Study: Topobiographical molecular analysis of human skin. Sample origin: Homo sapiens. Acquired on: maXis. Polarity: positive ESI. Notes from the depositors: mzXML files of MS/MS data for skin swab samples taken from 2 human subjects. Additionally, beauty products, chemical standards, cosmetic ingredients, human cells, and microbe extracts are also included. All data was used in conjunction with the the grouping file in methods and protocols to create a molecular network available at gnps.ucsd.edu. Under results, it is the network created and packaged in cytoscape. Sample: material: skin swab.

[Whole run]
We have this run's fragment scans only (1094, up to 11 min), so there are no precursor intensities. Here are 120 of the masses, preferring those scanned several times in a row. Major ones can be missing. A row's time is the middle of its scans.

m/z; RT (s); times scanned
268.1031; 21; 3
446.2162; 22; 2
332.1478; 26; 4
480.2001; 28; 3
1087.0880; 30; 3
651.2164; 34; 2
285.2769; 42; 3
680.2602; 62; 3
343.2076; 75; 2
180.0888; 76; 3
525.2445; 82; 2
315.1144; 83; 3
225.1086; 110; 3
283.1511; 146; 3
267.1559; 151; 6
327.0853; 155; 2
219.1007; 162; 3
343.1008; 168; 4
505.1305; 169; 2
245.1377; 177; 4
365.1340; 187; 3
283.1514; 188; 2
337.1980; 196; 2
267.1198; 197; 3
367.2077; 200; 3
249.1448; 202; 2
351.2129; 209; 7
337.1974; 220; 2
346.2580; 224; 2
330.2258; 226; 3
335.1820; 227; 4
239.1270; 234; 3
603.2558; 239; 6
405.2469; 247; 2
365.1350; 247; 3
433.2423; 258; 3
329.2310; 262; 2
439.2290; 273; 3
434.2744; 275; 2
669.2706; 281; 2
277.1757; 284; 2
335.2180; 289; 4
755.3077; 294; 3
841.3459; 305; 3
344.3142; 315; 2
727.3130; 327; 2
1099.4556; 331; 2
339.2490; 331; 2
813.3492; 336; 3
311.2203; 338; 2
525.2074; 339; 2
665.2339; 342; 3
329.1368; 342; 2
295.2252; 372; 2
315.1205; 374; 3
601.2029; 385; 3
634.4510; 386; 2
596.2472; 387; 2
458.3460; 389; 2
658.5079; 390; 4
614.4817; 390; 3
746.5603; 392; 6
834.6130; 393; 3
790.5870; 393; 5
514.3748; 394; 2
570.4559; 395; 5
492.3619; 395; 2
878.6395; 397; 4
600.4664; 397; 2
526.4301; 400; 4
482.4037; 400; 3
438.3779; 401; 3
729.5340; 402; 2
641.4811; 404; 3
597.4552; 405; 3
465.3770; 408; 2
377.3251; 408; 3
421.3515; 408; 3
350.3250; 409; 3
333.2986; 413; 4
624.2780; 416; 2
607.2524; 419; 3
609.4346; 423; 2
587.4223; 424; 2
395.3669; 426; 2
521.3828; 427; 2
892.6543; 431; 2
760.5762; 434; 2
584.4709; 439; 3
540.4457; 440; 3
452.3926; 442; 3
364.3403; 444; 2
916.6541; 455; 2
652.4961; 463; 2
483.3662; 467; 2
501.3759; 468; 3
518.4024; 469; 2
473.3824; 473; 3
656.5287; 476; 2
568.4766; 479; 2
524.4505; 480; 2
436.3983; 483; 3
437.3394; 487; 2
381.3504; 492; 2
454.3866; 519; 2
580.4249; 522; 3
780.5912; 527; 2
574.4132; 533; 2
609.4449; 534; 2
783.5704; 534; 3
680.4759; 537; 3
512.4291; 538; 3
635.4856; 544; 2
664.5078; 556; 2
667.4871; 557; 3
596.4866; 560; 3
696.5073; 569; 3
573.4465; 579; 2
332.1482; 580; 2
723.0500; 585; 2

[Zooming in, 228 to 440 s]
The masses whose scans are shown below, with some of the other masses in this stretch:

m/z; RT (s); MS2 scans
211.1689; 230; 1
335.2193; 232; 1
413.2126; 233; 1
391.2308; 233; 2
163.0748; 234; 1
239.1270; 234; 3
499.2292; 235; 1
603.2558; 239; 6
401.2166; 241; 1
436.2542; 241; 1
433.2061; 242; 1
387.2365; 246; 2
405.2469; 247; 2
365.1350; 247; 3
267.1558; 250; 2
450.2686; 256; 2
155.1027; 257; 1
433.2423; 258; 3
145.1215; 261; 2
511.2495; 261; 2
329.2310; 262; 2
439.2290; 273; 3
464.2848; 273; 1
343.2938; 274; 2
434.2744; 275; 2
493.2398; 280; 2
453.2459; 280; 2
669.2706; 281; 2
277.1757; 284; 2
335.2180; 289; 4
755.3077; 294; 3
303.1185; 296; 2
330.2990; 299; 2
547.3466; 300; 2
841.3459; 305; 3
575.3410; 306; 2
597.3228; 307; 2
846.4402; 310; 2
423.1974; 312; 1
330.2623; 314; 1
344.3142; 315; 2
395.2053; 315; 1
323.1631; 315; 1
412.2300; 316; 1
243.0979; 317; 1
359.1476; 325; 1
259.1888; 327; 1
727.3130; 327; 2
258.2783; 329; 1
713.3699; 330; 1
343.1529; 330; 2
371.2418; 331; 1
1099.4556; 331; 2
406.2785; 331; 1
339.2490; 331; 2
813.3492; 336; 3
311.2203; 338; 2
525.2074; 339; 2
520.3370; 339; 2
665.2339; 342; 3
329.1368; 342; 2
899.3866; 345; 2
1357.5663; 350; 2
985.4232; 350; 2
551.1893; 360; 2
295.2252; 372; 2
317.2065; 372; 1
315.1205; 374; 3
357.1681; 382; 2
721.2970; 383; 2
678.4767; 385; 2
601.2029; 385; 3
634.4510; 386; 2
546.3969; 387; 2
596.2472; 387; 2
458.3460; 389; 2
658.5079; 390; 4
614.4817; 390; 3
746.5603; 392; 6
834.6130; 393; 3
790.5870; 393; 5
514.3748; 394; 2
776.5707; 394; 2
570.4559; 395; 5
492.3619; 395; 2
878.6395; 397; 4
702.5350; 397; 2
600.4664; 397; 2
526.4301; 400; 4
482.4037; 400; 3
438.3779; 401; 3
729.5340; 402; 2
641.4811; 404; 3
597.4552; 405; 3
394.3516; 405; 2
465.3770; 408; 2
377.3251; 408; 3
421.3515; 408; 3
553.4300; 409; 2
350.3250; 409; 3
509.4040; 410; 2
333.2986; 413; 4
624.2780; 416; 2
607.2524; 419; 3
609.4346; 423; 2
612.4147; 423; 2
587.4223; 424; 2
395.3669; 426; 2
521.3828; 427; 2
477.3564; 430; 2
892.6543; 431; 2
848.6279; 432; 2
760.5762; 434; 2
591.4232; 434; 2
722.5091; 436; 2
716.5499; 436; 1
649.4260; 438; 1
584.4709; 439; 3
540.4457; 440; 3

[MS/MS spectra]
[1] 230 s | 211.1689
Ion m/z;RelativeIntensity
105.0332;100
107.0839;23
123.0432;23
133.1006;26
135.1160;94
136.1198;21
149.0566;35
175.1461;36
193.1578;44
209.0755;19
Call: Ion formula C13H23O2+; adduct and structure open.
Peak formulas, by exact mass: m/z 193.1578 C13H21O+ | m/z 175.1461 C13H19+ | m/z 135.1160 C10H15+ | m/z 133.1006 C10H13+ | m/z 107.0839 C8H11+

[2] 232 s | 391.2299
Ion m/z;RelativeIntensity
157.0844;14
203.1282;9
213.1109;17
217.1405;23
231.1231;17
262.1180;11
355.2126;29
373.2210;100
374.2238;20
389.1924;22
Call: Tentative composition C19H35O8+.
Peak formulas, by exact mass: m/z 373.2210 C19H33O7+ | m/z 355.2126 C19H31O6+ | m/z 231.1231 C11H19O5+ | m/z 217.1405 C11H21O4+ | m/z 213.1109 C11H17O4+ | m/z 203.1282 C10H19O4+ | m/z 157.0844 C8H13O3+

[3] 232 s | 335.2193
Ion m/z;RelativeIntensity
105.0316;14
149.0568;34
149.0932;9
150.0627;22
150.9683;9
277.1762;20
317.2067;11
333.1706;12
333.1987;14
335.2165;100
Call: Tentative composition C20H31O4+. This scan alone may not settle the call.

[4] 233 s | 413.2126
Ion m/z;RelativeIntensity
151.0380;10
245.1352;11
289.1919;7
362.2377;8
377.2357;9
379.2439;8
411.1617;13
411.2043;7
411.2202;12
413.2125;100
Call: Ion formula C19H34NaO8+; adduct and structure open. Another ion of the same compound would help confirm this.

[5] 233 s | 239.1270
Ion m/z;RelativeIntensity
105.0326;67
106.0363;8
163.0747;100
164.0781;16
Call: C13H19O4+; most likely C13H18O4 as [M+H]+. No structure assigned.
Peak formulas, by exact mass: m/z 163.0747 C10H11O2+ | m/z 105.0326 C7H5O+

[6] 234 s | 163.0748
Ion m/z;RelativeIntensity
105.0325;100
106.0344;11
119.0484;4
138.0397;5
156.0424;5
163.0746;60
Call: Tentative composition C10H11O2+. May be an in-source fragment.
Peak formulas, by exact mass: m/z 119.0484 C8H7O+ | m/z 105.0325 C7H5O+

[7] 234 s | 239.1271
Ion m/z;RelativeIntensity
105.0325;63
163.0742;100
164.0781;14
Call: C13H19O4+; most likely C13H18O4 as [M+H]+. No structure assigned. Class: Benzene and substituted derivatives.
Peak formulas, by exact mass: m/z 163.0742 C10H11O2+ | m/z 105.0325 C7H5O+

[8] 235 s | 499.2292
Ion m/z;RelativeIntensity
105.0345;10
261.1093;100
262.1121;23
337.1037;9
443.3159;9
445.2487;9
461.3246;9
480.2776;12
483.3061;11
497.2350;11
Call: Appears at about the same time as scan 5, and together they fit one molecule, C13H18O4, as [M+H]+ there and [2M+Na]+ here. The ion is then C26H36NaO8+.
Peak formulas, by exact mass: m/z 337.1037 C18H18NaO5+ | m/z 105.0345 C7H5O+

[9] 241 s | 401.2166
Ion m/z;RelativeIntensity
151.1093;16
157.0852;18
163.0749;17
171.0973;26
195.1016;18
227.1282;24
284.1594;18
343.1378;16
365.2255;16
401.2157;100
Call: Tentative composition C20H33O8+. This scan alone may not settle the call.
Peak formulas, by exact mass: m/z 343.1378 C16H23O8+ | m/z 227.1282 C12H19O4+ | m/z 195.1016 C11H15O3+ | m/z 163.0749 C10H11O2+ | m/z 157.0852 C8H13O3+ | m/z 151.1093 C10H15O+

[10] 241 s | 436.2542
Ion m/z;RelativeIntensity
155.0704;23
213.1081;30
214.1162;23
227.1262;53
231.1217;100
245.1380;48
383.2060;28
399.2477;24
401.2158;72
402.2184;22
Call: Tentative composition C20H38NO9+.
Peak formulas, by exact mass: m/z 401.2158 C20H33O8+ | m/z 383.2060 C20H31O7+ | m/z 245.1380 C12H21O5+ | m/z 231.1217 C11H19O5+ | m/z 227.1262 C12H19O4+ | m/z 155.0704 C8H11O3+

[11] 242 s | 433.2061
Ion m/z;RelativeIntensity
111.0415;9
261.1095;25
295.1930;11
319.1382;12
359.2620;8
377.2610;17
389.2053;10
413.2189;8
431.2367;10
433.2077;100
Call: Ion formula C20H33O10+; adduct and structure open. This scan alone may not settle the call.

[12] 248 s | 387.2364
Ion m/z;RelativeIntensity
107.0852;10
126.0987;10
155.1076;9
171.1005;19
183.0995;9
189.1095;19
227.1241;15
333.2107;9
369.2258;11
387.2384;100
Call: Ion formula C20H35O7+; adduct and structure open. Another ion of the same compound would help confirm this.
Peak formulas, by exact mass: m/z 387.2384 precursor | m/z 369.2258 C20H33O6+ | m/z 227.1241 C12H19O4+ | m/z 189.1095 C9H17O4+ | m/z 183.0995 C10H15O3+ | m/z 171.1005 C9H15O3+ | m/z 155.1076 C9H15O2+ | m/z 107.0852 C8H11+

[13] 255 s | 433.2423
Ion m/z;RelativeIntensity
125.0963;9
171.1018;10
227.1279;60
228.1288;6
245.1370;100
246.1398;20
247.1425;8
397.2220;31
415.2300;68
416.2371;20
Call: Tentative composition C21H37O9+.
Peak formulas, by exact mass: m/z 415.2300 C21H35O8+ | m/z 397.2220 C21H33O7+ | m/z 245.1370 C12H21O5+ | m/z 227.1279 C12H19O4+ | m/z 171.1018 C9H15O3+ | m/z 125.0963 C8H13O+

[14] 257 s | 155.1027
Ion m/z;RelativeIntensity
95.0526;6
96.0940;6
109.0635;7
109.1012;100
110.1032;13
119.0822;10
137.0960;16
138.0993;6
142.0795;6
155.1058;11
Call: Tentative composition C7H16NaO2+. This scan alone may not settle the call.

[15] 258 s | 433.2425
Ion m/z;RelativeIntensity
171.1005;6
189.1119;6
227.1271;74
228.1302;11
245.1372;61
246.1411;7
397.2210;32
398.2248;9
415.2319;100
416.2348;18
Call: Tentative composition C21H37O9+.
Peak formulas, by exact mass: m/z 415.2319 C21H35O8+ | m/z 397.2210 C21H33O7+ | m/z 245.1372 C12H21O5+ | m/z 227.1271 C12H19O4+ | m/z 189.1119 C9H17O4+ | m/z 171.1005 C9H15O3+

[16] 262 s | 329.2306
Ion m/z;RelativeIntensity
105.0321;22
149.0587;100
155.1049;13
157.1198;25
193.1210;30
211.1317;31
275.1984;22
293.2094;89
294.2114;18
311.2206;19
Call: Ion formula C18H33O5+; adduct and structure open.
Peak formulas, by exact mass: m/z 311.2206 C18H31O4+ | m/z 293.2094 C18H29O3+ | m/z 275.1984 C18H27O2+ | m/z 211.1317 C12H19O3+ | m/z 157.1198 C9H17O2+ | m/z 155.1049 C9H15O2+ | m/z 149.0587 C9H9O2+ | m/z 105.0321 C7H5O+

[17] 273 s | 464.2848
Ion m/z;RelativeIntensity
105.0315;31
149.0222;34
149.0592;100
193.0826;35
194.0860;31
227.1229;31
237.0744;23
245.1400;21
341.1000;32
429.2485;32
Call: Ion formula C22H42NO9+; adduct and structure open. Another ion of the same compound would help confirm this.
Peak formulas, by exact mass: m/z 429.2485 C22H37O8+ | m/z 237.0744 C12H13O5+ | m/z 193.0826 C11H13O3+ | m/z 149.0592 C9H9O2+ | m/z 149.0222 C8H5O3+ | m/z 105.0315 C7H5O+

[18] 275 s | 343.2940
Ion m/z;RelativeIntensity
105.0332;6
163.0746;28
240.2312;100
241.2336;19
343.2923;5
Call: Ion formula C19H39N2O3+; adduct and structure open. Class: Carboxylic acids and derivatives.
Peak formulas, by exact mass: m/z 343.2923 precursor | m/z 240.2312 C15H30NO+ | m/z 163.0746 C10H11O2+ | m/z 105.0332 C7H5O+

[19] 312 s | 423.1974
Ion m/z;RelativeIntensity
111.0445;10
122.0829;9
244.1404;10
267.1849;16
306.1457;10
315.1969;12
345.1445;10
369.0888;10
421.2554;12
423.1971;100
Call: Tentative composition C20H32NaO8+. Another ion of the same compound would help confirm this.

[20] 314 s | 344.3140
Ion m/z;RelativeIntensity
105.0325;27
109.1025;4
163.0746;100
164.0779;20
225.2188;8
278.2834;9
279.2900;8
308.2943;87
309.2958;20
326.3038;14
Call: C20H42NO3+; most likely C20H41NO3 as [M+H]+. No structure assigned.

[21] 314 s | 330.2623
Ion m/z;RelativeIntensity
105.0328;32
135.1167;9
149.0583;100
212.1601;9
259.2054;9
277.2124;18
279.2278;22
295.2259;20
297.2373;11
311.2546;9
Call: Tentative composition C18H36NO4+.
Peak formulas, by exact mass: m/z 295.2259 C18H31O3+ | m/z 277.2124 C18H29O2+ | m/z 259.2054 C18H27O+ | m/z 149.0583 C9H9O2+ | m/z 135.1167 C10H15+ | m/z 105.0328 C7H5O+

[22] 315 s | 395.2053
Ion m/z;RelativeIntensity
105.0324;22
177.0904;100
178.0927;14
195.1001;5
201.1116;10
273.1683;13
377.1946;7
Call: Tentative composition C21H31O7+.
Peak formulas, by exact mass: m/z 377.1946 C21H29O6+ | m/z 273.1683 C14H25O5+ | m/z 201.1116 C10H17O4+ | m/z 195.1001 C11H15O3+ | m/z 177.0904 C11H13O2+ | m/z 105.0324 C7H5O+

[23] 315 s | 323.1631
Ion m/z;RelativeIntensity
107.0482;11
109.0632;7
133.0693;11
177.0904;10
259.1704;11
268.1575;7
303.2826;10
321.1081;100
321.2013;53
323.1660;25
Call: Tentative composition C21H23O3+. This scan alone may not settle the call. Some main peaks are unassigned, so the spectrum may be mixed.

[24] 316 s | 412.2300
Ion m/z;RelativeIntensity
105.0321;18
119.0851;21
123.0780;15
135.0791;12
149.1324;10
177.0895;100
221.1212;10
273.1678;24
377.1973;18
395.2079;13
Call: Tentative composition C21H34NO7+. This scan alone may not settle the call.
Peak formulas, by exact mass: m/z 395.2079 C21H31O7+ | m/z 377.1973 C21H29O6+ | m/z 273.1678 C14H25O5+ | m/z 177.0895 C11H13O2+ | m/z 149.1324 C11H17+ | m/z 135.0791 C9H11O+ | m/z 123.0780 C8H11O+ | m/z 119.0851 C9H11+ | m/z 105.0321 C7H5O+

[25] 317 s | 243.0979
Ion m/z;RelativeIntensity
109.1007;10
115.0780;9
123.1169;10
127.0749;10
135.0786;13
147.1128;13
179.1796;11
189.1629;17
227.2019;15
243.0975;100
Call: Tentative composition C13H16NaO3+. Another ion of the same compound would help confirm this.

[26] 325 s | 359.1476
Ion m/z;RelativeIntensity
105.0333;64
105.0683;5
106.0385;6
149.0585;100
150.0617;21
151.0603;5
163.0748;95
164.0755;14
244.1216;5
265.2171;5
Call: Likely Triethylene glycol dibenzoate, O=C(OCCOCCOCCOC(=O)c1ccccc1)c1ccccc1 or a close isomer (C20H22O6, [M+H]+).
Structure candidates for C20H22O6 [M+H]+, most likely first: Triethylene glycol dibenzoate, O=C(OCCOCCOCCOC(=O)c1ccccc1)c1ccccc1 (0.43) | not listed (0.57)
Peak formulas, by exact mass: m/z 163.0748 C10H11O2+ | m/z 151.0603 C5H11O5+ | m/z 149.0585 C9H9O2+ | m/z 105.0683 C8H9+ | m/z 105.0333 C7H5O+

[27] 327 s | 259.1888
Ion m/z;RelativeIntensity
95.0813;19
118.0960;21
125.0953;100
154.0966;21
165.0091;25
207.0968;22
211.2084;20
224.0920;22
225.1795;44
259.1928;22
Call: Tentative composition C14H27O4+. This scan alone may not settle the call. Some main peaks are unassigned, so the spectrum may be mixed.

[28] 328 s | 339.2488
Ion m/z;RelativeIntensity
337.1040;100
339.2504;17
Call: Tentative composition C18H36NaO4+. This scan alone may not settle the call. Some main peaks are unassigned, so the spectrum may be mixed.

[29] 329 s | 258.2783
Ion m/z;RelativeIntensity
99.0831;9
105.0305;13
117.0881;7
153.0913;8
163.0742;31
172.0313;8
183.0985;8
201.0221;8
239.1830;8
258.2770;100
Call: Tentative composition C16H36NO+. This scan alone may not settle the call.

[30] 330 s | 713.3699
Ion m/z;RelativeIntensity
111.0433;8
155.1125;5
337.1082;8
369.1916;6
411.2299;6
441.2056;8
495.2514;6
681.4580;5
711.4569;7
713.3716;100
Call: C34H58NaO14+; most likely C34H58O14 as [M+Na]+. No structure assigned. Another ion of the same compound would help confirm this.
Peak formulas, by exact mass: m/z 713.3716 precursor | m/z 411.2299 C20H36NaO7+ | m/z 369.1916 C19H29O7+ | m/z 111.0433 C6H7O2+

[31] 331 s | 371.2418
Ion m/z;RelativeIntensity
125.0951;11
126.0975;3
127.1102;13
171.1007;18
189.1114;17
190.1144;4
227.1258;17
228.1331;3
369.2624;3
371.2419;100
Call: Tentative composition C20H35O6+. This scan alone may not settle the call.
Peak formulas, by exact mass: m/z 371.2419 precursor | m/z 227.1258 C12H19O4+ | m/z 189.1114 C9H17O4+ | m/z 171.1007 C9H15O3+ | m/z 127.1102 C8H15O+ | m/z 125.0951 C8H13O+

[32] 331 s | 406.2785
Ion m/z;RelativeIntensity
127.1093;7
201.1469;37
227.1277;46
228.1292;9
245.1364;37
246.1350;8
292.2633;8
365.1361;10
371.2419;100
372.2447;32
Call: Tentative composition C20H40NO7+.
Peak formulas, by exact mass: m/z 371.2419 C20H35O6+ | m/z 292.2633 C19H34NO+ | m/z 246.1350 C11H20NO5+ | m/z 245.1364 C12H21O5+ | m/z 201.1469 C11H21O3+ | m/z 127.1093 C8H15O+

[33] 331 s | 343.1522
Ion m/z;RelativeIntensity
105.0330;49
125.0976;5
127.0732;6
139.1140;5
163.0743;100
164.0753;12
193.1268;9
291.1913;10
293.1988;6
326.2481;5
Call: Likely Di(propylene glycol) dibenzoate, CC(COCC(C)OC(=O)c1ccccc1)OC(=O)c1ccccc1 or a close isomer (C20H22O5, [M+H]+). Class: Benzene and substituted derivatives.
Structure candidates for C20H22O5 [M+H]+, most likely first: Di(propylene glycol) dibenzoate, CC(COCC(C)OC(=O)c1ccccc1)OC(=O)c1ccccc1 (0.43) | 3-(3-benzoyloxypropoxy)propyl benzoate, O=C(OCCCOCCCOC(=O)c1ccccc1)c1ccccc1 (0.10) | 2-(2-benzoyloxypropoxy)propyl benzoate, CC(COC(=O)c1ccccc1)OCC(C)OC(=O)c1ccccc1 (0.07) | not listed (0.40)
Peak formulas, by exact mass: m/z 163.0743 C10H11O2+ | m/z 127.0732 C7H11O2+ | m/z 105.0330 C7H5O+

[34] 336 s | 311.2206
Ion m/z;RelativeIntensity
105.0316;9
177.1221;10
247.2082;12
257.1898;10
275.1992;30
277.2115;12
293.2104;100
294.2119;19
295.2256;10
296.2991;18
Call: Ion formula C18H31O4+; adduct and structure open.
Peak formulas, by exact mass: m/z 293.2104 C18H29O3+ | m/z 275.1992 C18H27O2+ | m/z 257.1898 C18H25O+ | m/z 105.0316 C7H5O+

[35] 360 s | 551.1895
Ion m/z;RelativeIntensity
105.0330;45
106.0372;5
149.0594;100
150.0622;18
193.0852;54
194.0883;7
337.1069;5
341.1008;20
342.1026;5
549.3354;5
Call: C30H31O10+; most likely C30H30O10 as [M+H]+. No structure assigned. Class: Benzene and substituted derivatives.
Structure candidates for C30H30O10 [M+H]+, most likely first: O=C(OCCOCCOC(=O)c1ccccc1C(=O)OCCOCCOC(=O)c1ccccc1)c1ccccc1 (in silico) (0.22) | not listed (0.78)
Peak formulas, by exact mass: m/z 341.1008 C19H17O6+ | m/z 337.1069 C20H17O5+ | m/z 193.0852 C11H13O3+ | m/z 149.0594 C9H9O2+ | m/z 105.0330 C7H5O+

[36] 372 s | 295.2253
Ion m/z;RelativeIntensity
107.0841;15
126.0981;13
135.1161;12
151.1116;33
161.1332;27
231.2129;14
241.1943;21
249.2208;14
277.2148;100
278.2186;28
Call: Ion formula C18H31O3+; adduct and structure open.
Peak formulas, by exact mass: m/z 277.2148 C18H29O2+ | m/z 249.2208 C17H29O+ | m/z 241.1943 C18H25+ | m/z 161.1332 C12H17+ | m/z 151.1116 C10H15O+ | m/z 135.1161 C10H15+ | m/z 107.0841 C8H11+

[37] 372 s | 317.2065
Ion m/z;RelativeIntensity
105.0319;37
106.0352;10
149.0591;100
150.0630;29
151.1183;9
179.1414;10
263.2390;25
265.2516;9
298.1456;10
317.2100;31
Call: Ion formula C18H30NaO3+; adduct and structure open. Another ion of the same compound would help confirm this.
Peak formulas, by exact mass: m/z 317.2100 precursor | m/z 149.0591 C9H9O2+

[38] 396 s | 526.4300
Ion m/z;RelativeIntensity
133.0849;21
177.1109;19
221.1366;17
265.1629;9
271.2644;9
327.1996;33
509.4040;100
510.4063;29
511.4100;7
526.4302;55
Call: C27H60NO8+; most likely C27H56O8 as [M+NH4]+. No structure assigned. Class: Organooxygen compounds.
Structure candidates for C27H56O8 [M+NH4]+, most likely first: CC(C)CCCCCCCCCCOCCOCCOCCOCCOCCOCCOCCO (0.15) | CCCCCCCCCCCCCOCCOCCOCCOCCOCCOCCOCCO (0.13) | not listed (0.72)
Peak formulas, by exact mass: m/z 526.4302 precursor | m/z 509.4040 C27H57O8+ | m/z 327.1996 C14H31O8+ | m/z 271.2644 C17H35O2+ | m/z 265.1629 C12H25O6+

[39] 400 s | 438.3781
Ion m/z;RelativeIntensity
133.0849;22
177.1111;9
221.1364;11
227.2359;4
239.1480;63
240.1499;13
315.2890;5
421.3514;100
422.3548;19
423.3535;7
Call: C23H52NO6+; most likely C23H48O6 as [M+NH4]+. No structure assigned. Class: Organooxygen compounds.
Structure candidates for C23H48O6 [M+NH4]+, most likely first: 2-[2-[2-[2-(2-tridecoxyethoxy)ethoxy]ethoxy]ethoxy]ethanol, CCCCCCCCCCCCCOCCOCCOCCOCCOCCO (0.37) | CCCCCCCCCCC(C)COCCOCCOCCOCCOCCO (in silico) (0.03) | not listed (0.60)
Peak formulas, by exact mass: m/z 421.3514 C23H49O6+ | m/z 239.1480 C10H23O6+ | m/z 227.2359 C15H31O+

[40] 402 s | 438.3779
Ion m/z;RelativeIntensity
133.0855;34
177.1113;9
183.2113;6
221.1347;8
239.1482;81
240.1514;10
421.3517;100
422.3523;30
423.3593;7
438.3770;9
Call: C23H52NO6+; most likely C23H48O6 as [M+NH4]+. No structure assigned. Class: Organooxygen compounds.
Structure candidates for C23H48O6 [M+NH4]+, most likely first: 2-[2-[2-[2-(2-tridecoxyethoxy)ethoxy]ethoxy]ethoxy]ethanol, CCCCCCCCCCCCCOCCOCCOCCOCCOCCO (0.37) | CCCCCCCCCCC(C)COCCOCCOCCOCCOCCO (in silico) (0.03) | not listed (0.60)
Peak formulas, by exact mass: m/z 438.3770 precursor | m/z 421.3517 C23H49O6+ | m/z 239.1482 C10H23O6+ | m/z 221.1347 C10H21O5+ | m/z 183.2113 C13H27+

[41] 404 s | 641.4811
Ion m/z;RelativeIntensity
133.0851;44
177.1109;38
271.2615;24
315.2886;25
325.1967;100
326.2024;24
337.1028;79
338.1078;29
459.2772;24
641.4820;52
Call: C33H69O11+; most likely C33H68O11 as [M+H]+. No structure assigned. Class: Organooxygen compounds.
Structure candidates for C33H68O11 [M+H]+, most likely first: C13-Alcohol-10-ethoxylate, CCCCCCCCCCCCCOCCOCCOCCOCCOCCOCCOCCOCCOCCOCCO (0.23) | CC(C)CCCCCCCCCCOCCOCCOCCOCCOCCOCCOCCOCCOCCOCCO (0.07) | not listed (0.70)
Peak formulas, by exact mass: m/z 641.4820 precursor | m/z 459.2772 C20H43O11+ | m/z 315.2886 C19H39O3+ | m/z 271.2615 C17H35O2+ | m/z 177.1109 C8H17O4+ | m/z 133.0851 C6H13O3+

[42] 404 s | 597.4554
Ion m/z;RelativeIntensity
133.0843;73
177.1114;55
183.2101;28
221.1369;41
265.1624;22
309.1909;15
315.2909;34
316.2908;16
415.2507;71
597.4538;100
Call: C31H65O10+; most likely C31H64O10 as [M+H]+. No structure assigned. Class: Organooxygen compounds.
Structure candidates for C31H64O10 [M+H]+, most likely first: CCCCCCCCCCCCCOCCOCCOCCOCCOCCOCCOCCOCCOCCO (0.16) | CC(C)CCCCCCCCCCOCCOCCOCCOCCOCCOCCOCCOCCOCCO (0.05) | not listed (0.79)
Peak formulas, by exact mass: m/z 597.4538 precursor | m/z 415.2507 C18H39O10+ | m/z 315.2909 C19H39O3+ | m/z 309.1909 C14H29O7+ | m/z 265.1624 C12H25O6+ | m/z 221.1369 C10H21O5+ | m/z 183.2101 C13H27+ | m/z 177.1114 C8H17O4+ | m/z 133.0843 C6H13O3+

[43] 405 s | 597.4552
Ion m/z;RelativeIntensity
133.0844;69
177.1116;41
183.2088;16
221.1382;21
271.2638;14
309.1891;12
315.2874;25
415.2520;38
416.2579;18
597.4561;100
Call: C31H65O10+; most likely C31H64O10 as [M+H]+. No structure assigned.
Structure candidates for C31H64O10 [M+H]+, most likely first: CCCCCCCCCCCCCOCCOCCOCCOCCOCCOCCOCCOCCOCCO (0.16) | CC(C)CCCCCCCCCCOCCOCCOCCOCCOCCOCCOCCOCCOCCO (0.05) | not listed (0.79)
Peak formulas, by exact mass: m/z 597.4561 precursor | m/z 415.2520 C18H39O10+ | m/z 315.2874 C19H39O3+ | m/z 309.1891 C14H29O7+ | m/z 271.2638 C17H35O2+ | m/z 221.1382 C10H21O5+ | m/z 183.2088 C13H27+ | m/z 177.1116 C8H17O4+ | m/z 133.0844 C6H13O3+

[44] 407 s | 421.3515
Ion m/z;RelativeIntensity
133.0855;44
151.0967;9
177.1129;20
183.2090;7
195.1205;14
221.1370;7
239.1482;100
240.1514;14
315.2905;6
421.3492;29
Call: C23H49O6+; most likely C23H48O6 as [M+H]+. No structure assigned. Class: Organooxygen compounds.
Structure candidates for C23H48O6 [M+H]+, most likely first: 2-[2-[2-[2-(2-tridecoxyethoxy)ethoxy]ethoxy]ethoxy]ethanol, CCCCCCCCCCCCCOCCOCCOCCOCCOCCO (0.46) | CC(C)CC(C)CC(C)CC(C)COCCOCCOCCOCCOCCO (0.04) | CC(C)CC(C)CCCC(C)CCOCCOCCOCCOCCOCCO (0.03) | not listed (0.47)
Peak formulas, by exact mass: m/z 421.3492 precursor | m/z 315.2905 C19H39O3+ | m/z 239.1482 C10H23O6+ | m/z 195.1205 C8H19O5+ | m/z 183.2090 C13H27+ | m/z 151.0967 C6H15O4+

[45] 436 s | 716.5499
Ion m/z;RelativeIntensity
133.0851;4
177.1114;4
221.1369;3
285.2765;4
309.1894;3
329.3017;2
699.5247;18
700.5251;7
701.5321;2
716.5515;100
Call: C36H78NO12+; most likely C36H74O12 as [M+NH4]+. No structure assigned.
Structure candidates for C36H74O12 [M+NH4]+, most likely first: CCCCCCCCCCCCCCOCCOCCOCCOCCOCCOCCOCCOCCOCCOCCOCCO (0.52) | not listed (0.48)
Peak formulas, by exact mass: m/z 716.5515 precursor | m/z 699.5247 C36H75O12+ | m/z 329.3017 C20H41O3+ | m/z 309.1894 C14H29O7+ | m/z 285.2765 C18H37O2+ | m/z 221.1369 C10H21O5+ | m/z 177.1114 C8H17O4+ | m/z 133.0851 C6H13O3+

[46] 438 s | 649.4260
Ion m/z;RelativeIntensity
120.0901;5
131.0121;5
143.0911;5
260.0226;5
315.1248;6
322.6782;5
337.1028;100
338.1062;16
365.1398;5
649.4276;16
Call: Tentative composition C32H66KO10+. Another ion of the same compound would help confirm this.
Peak formulas, by exact mass: m/z 649.4276 precursor | m/z 315.1248 C11H23O10+

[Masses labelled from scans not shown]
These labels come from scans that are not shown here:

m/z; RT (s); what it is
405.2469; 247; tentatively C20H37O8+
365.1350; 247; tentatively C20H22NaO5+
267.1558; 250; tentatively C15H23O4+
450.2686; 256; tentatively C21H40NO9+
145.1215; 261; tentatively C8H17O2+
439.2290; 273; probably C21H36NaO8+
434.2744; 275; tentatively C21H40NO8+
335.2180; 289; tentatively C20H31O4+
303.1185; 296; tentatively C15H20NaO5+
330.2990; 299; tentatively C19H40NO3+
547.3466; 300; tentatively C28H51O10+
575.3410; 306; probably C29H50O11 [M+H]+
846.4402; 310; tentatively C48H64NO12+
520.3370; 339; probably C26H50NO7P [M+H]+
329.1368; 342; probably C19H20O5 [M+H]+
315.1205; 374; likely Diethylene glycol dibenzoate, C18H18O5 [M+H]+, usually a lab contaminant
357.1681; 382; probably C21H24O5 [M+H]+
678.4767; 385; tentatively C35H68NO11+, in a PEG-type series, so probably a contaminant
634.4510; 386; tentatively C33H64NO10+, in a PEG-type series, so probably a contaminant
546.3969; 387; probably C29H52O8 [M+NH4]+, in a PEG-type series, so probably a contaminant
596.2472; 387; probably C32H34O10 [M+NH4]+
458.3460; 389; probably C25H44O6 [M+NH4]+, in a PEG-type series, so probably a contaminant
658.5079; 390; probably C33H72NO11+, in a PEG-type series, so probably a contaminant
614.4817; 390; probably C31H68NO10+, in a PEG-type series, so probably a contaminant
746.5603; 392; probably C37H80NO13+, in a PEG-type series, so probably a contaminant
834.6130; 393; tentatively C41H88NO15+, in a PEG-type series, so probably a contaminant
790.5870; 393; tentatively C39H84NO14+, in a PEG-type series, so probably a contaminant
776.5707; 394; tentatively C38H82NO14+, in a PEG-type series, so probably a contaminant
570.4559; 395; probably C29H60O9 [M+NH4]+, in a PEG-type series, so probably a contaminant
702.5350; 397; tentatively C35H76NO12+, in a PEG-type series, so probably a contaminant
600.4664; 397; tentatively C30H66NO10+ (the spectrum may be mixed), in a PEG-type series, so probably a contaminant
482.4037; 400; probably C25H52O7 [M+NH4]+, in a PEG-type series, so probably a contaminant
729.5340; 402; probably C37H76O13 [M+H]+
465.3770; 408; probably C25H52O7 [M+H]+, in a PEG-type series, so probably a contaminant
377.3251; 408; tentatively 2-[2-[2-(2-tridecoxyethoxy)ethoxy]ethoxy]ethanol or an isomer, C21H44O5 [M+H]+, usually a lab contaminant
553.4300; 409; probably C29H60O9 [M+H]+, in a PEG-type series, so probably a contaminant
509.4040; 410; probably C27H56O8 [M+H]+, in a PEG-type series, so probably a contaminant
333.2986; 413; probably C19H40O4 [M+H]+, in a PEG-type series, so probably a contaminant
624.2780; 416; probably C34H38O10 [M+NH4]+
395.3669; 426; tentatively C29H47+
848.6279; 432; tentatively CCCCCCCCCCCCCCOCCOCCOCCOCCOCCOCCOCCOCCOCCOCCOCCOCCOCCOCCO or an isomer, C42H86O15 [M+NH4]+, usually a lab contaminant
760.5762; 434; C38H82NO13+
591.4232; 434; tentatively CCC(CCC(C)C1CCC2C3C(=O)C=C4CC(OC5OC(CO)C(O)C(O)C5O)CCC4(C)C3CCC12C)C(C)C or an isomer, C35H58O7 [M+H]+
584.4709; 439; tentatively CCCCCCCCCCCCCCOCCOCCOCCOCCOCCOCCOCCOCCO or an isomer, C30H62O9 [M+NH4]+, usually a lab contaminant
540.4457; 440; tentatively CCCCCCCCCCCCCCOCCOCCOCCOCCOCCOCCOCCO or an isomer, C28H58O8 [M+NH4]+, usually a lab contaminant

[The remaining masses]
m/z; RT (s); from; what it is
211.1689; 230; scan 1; C13H23O2+
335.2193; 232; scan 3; tentatively C20H31O4+
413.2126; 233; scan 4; probably C19H34NaO8+
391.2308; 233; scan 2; tentatively C19H35O8+
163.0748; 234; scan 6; tentatively C10H11O2+
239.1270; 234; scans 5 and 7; probably C13H18O4 [M+H]+
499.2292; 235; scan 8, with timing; probably [2M+Na]+ of the molecule that gives 239.1270 (C13H18O4)
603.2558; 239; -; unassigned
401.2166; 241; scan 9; tentatively C20H33O8+
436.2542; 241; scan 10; tentatively C20H38NO9+
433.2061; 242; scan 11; probably C20H33O10+
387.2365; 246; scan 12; probably C20H35O7+
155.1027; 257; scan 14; tentatively C7H16NaO2+
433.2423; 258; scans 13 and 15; tentatively C21H37O9+
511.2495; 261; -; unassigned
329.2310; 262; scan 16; C18H33O5+
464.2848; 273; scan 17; probably C22H42NO9+
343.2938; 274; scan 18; C19H39N2O3+
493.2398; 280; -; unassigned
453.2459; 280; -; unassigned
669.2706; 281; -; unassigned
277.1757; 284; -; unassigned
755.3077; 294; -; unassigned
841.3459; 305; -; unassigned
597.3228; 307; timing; probably [M+Na]+ of the molecule that gives 575.3410 (C29H50O11)
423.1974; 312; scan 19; tentatively C20H32NaO8+
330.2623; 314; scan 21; tentatively C18H36NO4+
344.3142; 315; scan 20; probably C20H41NO3 [M+H]+
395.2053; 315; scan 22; tentatively C21H31O7+
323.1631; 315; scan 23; tentatively C21H23O3+ (the spectrum may be mixed)
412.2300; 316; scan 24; tentatively C21H34NO7+
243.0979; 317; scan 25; tentatively C13H16NaO3+
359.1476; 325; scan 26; likely Triethylene glycol dibenzoate or an isomer, C20H22O6 [M+H]+, usually a lab contaminant
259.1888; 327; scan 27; tentatively C14H27O4+ (the spectrum may be mixed)
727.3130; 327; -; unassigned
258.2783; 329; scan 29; tentatively C16H36NO+
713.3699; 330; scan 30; probably C34H58O14 [M+Na]+
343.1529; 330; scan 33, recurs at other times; likely Di(propylene glycol) dibenzoate or an isomer, C20H22O5 [M+H]+, usually a lab contaminant (perhaps background, or a peak's tail)
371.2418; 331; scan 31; tentatively C20H35O6+
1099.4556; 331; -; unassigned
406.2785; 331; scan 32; tentatively C20H40NO7+
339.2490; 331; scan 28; tentatively C18H36NaO4+ (the spectrum may be mixed)
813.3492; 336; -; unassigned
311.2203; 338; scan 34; C18H31O4+
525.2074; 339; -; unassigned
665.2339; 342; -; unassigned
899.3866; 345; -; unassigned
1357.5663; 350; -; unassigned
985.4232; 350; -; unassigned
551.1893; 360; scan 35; probably C30H30O10 [M+H]+
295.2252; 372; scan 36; C18H31O3+
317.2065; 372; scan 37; probably C18H30NaO3+
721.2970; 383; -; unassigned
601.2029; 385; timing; probably [M+Na]+ of the molecule that gives 596.2472 (C32H34O10)
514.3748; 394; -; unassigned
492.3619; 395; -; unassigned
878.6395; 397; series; probably a PEG-type polymer or detergent, one of a series 44.026 Da apart in neutral mass
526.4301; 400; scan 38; probably C27H56O8 [M+NH4]+, in a PEG-type series, so probably a contaminant
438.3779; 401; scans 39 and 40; probably C23H48O6 [M+NH4]+, in a PEG-type series, so probably a contaminant
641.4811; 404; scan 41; probably C33H68O11 [M+H]+, in a PEG-type series, so probably a contaminant
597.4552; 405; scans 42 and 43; probably C31H64O10 [M+H]+, in a PEG-type series, so probably a contaminant
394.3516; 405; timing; probably [M+NH4]+ of the molecule that gives 377.3251 (C21H44O5), usually a lab contaminant
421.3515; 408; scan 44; probably C23H48O6 [M+H]+, in a PEG-type series, so probably a contaminant
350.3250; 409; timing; probably [M+NH4]+ of the molecule that gives 333.2986 (C19H40O4), in a PEG-type series, so probably a contaminant
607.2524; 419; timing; probably [M+H]+ of the molecule that gives 624.2780 (C34H38O10)
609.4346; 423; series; probably a PEG-type polymer or detergent, one of a series 44.026 Da apart in neutral mass
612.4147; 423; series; probably a PEG-type polymer or detergent, one of a series 44.026 Da apart in neutral mass
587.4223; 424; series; probably a PEG-type polymer or detergent, one of a series 44.026 Da apart in neutral mass
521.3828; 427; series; probably a PEG-type polymer or detergent, one of a series 44.026 Da apart in neutral mass
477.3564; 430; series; probably a PEG-type polymer or detergent, one of a series 44.026 Da apart in neutral mass
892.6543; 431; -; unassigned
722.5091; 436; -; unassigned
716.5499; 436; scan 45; probably C36H74O12 [M+NH4]+
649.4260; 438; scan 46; tentatively C32H66KO10+

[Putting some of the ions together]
- At 234 s, 2 masses probably come from one molecule, C13H18O4: 239.1270 [M+H]+ and 499.2292 [2M+Na]+.
- At 306 s, 2 masses probably come from one molecule, C29H50O11: 575.3410 [M+H]+ and 597.3228 [M+Na]+.
- At 387 s, 2 masses probably come from one molecule, C32H34O10: 596.2472 [M+NH4]+ and 601.2029 [M+Na]+.
- At 408 s, 2 masses probably come from one molecule, tentatively 2-[2-[2-(2-tridecoxyethoxy)ethoxy]ethoxy]ethanol or an isomer (C21H44O5), usually a lab contaminant: 377.3251 [M+H]+ and 394.3516 [M+NH4]+.
- At 413 s, 2 masses probably come from one molecule, C19H40O4, in a PEG-type series, so probably a contaminant: 333.2986 [M+H]+ and 350.3250 [M+NH4]+.
- At 416 s, 2 masses probably come from one molecule, C34H38O10: 624.2780 [M+NH4]+ and 607.2524 [M+H]+.